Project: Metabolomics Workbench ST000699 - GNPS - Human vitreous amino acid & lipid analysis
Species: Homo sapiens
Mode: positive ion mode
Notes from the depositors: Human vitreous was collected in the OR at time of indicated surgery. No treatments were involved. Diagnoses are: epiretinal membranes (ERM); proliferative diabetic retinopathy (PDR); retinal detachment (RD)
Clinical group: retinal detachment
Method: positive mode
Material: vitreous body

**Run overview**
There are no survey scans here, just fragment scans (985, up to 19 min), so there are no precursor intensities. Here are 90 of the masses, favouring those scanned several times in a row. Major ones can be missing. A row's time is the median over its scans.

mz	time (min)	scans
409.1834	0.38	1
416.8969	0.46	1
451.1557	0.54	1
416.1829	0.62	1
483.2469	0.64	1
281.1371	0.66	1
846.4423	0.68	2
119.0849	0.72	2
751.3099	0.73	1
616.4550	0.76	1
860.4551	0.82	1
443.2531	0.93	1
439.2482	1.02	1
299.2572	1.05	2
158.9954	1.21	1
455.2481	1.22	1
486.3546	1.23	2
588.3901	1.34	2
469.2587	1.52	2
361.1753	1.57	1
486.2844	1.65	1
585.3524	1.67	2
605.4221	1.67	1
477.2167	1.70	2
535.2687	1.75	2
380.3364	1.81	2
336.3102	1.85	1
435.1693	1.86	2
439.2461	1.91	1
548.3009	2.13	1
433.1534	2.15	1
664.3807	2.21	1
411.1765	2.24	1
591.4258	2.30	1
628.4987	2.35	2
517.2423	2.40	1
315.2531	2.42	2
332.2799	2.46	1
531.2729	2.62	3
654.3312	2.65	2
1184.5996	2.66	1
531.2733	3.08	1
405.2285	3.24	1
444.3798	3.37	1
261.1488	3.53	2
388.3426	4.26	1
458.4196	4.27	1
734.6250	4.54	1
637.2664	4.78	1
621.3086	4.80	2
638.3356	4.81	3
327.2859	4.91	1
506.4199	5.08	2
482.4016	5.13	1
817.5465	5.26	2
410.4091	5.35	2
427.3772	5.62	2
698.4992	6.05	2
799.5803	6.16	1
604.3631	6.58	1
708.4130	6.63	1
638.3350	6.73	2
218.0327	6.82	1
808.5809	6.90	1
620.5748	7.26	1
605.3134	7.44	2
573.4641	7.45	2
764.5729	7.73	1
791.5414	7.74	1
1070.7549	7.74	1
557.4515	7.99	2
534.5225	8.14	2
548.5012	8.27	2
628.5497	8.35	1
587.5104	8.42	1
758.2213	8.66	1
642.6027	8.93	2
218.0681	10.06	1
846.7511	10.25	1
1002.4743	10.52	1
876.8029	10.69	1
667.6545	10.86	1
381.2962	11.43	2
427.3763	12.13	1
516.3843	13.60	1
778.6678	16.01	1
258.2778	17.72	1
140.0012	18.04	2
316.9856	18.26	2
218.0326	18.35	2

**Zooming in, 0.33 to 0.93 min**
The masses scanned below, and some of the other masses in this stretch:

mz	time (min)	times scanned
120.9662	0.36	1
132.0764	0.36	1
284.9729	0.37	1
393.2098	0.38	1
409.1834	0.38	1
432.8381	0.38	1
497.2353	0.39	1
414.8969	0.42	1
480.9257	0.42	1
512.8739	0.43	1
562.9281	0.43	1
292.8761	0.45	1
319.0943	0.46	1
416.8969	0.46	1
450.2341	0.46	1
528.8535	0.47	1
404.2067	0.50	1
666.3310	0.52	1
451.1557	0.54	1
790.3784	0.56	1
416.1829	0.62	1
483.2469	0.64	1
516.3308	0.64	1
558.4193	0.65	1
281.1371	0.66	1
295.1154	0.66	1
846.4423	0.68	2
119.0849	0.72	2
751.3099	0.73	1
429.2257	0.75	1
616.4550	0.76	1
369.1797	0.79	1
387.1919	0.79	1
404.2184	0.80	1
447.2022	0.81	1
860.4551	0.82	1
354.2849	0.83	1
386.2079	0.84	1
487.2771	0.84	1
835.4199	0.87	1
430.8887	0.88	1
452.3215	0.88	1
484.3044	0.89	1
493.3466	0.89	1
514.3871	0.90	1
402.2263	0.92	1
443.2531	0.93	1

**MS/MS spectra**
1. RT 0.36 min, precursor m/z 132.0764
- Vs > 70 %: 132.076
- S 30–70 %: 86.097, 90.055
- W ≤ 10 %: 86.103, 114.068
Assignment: Likely formula C4H9N3O2 ([M+H]+, ion C4H10N3O2+). (p = 0.83). Class: Carboxylic acids and derivatives.
Structure candidates for C4H9N3O2 [M+H]+, most likely first:
- Creatine, CN(CC(=O)O)C(=N)N (21%)
- something else (79%)

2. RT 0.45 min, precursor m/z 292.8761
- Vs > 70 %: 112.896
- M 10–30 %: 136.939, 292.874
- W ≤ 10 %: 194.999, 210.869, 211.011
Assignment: Likely salt cluster ion: C2H6O6ClPNaK2+. (p = 0.97)

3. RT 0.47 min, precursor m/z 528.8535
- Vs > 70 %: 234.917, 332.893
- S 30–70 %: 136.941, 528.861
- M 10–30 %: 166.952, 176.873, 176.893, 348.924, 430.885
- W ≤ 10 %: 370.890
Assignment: Likely inorganic or metal-containing ion. (p = 0.80)

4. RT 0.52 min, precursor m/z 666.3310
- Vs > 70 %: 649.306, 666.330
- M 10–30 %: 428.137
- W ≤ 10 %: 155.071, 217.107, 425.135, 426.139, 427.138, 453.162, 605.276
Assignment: Mass differences fit NH3 to 649.306. Fragments: 649.306 C30H49O15+, 605.276 C28H45O14+, 428.137 C15H26NO13+, 217.107 C10H17O5+. Likely formula C30H48O15 ([M+NH4]+, ion C30H52NO15+). (p = 0.72).
Structure candidates for C30H48O15 [M+NH4]+, most likely first:
- O=C1CCCCC(=O)OCCOCCOC(=O)CCCCC(=O)OCCOCCOC(=O)CCCCC(=O)OCCOCCO1 (in silico) (20%)
- something else (80%)

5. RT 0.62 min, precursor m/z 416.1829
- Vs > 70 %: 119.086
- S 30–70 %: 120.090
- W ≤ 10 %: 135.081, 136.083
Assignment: By mass alone: 119.086 C9H11+. Ranked ion formulas (unconfirmed): C21H26N3O6+, score 0.12. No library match.

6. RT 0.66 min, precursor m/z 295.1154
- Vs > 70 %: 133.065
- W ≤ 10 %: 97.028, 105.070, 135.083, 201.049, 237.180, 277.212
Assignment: Ion formula C15H19O6+; adduct and structure open. (p = 1.00)

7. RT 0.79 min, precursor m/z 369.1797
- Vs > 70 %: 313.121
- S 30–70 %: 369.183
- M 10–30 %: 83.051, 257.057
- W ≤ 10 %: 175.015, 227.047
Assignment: Ion formula probably C21H25N2O4+. (p = 0.73)

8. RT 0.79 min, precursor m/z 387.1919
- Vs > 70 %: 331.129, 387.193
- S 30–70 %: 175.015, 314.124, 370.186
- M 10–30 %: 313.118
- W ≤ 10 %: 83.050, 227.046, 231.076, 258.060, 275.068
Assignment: Mass differences fit C4H8 to 331.129. Ion formula probably C21H27N2O5+. This ion alone may not settle the call. (p = 0.67)

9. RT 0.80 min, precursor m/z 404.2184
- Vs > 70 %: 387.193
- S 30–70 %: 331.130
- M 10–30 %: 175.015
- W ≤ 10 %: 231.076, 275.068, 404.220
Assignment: Mass differences fit NH3 to 387.193. Ranked ion formulas (unconfirmed): C21H30N3O5+, score 0.71; C19H35NO6P+, score 0.23. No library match.

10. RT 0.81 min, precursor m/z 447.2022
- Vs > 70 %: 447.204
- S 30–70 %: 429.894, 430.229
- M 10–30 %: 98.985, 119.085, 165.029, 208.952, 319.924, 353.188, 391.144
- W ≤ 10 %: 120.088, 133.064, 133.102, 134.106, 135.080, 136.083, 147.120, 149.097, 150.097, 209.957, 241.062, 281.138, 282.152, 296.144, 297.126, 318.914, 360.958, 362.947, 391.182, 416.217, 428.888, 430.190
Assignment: Ion formula probably C24H31O8+. This spectrum alone may not be enough to confirm it. Much of the strong signal is not assigned to this ion.

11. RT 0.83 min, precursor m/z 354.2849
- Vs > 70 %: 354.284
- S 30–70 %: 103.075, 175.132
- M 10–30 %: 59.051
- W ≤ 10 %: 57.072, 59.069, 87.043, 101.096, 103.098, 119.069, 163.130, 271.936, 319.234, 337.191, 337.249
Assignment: [M+NH4]+ of C17H36O6; best candidate, uncertain: CCCCOCCOCCOCOCCOCCOCCCC. (p = 0.60).
Structure candidates for C17H36O6 [M+NH4]+, most likely first:
- CCCCOCCOCCOCOCCOCCOCCCC (60%)
- something else (40%)

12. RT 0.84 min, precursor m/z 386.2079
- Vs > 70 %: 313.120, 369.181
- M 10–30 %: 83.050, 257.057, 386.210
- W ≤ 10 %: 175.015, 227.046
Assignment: Mass differences fit NH3 to 369.181. Ion formula probably C19H33NO5P+. (p = 0.57)

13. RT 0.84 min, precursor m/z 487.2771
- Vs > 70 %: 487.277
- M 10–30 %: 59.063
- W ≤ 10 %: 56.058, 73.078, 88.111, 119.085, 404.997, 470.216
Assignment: By mass alone: 88.111 C5H14N+, 73.078 C3H9N2+. No confident formula. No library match.

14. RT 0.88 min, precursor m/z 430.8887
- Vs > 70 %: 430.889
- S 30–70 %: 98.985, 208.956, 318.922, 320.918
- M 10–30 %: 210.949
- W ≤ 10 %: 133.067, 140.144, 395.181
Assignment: Likely inorganic or metal-containing ion. (p = 0.80)

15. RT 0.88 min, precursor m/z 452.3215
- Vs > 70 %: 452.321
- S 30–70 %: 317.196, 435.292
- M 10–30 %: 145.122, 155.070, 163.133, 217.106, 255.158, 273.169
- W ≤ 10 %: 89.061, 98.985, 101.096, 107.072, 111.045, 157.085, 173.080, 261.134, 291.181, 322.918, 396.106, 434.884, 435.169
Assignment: Mass differences fit NH3 to 435.292. Ion formula C22H46NO8+; adduct and structure open. (p = 0.98)

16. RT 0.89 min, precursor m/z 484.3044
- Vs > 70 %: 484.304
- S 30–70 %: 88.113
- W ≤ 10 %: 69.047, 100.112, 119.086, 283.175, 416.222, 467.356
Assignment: By mass alone: 88.113 C5H14N+. Ranked ion formulas (unconfirmed): C29H42NO5+, score 0.16. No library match.

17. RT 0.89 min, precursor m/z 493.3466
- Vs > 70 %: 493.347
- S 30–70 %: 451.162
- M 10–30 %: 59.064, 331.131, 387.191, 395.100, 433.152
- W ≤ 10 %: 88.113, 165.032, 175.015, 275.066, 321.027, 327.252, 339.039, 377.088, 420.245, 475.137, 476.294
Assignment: Ion formula C24H49N2O8+; adduct and structure open. This ion alone may not settle the call.

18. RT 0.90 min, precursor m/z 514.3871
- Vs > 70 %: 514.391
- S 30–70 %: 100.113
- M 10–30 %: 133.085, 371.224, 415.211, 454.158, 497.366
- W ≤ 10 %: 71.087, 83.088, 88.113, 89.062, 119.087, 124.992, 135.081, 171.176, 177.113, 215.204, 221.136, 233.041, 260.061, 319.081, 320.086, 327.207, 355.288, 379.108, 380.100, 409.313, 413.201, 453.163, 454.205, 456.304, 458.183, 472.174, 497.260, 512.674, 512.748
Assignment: By mass alone: 171.176 C11H23O+, 100.113 C6H14N+. No confident formula. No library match.

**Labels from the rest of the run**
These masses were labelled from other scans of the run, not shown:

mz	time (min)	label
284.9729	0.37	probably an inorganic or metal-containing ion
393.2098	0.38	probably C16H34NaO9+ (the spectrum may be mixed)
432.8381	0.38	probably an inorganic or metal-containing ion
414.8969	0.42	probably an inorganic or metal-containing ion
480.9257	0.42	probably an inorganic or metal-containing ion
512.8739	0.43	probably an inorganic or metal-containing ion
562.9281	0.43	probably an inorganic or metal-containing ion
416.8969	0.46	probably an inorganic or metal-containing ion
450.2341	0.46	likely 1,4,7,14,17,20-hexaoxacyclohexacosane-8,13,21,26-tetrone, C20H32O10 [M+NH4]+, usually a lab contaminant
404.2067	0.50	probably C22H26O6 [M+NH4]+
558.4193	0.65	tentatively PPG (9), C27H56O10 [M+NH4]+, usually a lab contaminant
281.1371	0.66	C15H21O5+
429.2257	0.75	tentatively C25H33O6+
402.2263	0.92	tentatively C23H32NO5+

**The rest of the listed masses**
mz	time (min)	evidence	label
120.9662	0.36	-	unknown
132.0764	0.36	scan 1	probably C4H9N3O2 [M+H]+
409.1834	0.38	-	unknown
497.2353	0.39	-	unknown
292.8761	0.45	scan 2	probably a salt cluster ion
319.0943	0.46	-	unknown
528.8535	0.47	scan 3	probably an inorganic or metal-containing ion
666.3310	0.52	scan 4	probably C30H48O15 [M+NH4]+
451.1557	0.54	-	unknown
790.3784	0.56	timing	probably [2M+NH4]+ of the molecule that gives 404.2067 (C22H26O6)
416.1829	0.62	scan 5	unknown
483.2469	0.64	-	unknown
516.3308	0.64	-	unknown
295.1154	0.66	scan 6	C15H19O6+
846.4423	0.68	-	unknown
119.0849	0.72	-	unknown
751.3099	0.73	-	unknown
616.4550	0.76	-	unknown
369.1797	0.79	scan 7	tentatively C21H25N2O4+
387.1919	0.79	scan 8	tentatively C21H27N2O5+
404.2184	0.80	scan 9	unknown
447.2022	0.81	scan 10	tentatively C24H31O8+ (the spectrum may be mixed)
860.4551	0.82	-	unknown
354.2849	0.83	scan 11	tentatively CCCCOCCOCCOCOCCOCCOCCCC, C17H36O6 [M+NH4]+, usually a lab contaminant
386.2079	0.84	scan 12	tentatively C19H33NO5P+
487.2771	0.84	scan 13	unknown
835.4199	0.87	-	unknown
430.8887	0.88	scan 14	probably an inorganic or metal-containing ion
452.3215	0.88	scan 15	C22H46NO8+
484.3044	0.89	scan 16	unknown
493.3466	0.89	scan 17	probably C24H49N2O8+
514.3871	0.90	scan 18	unknown
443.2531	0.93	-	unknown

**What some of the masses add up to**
- At 0.50 min, 2 masses probably come from one molecule, C22H26O6: 404.2067 [M+NH4]+ and 790.3784 [2M+NH4]+.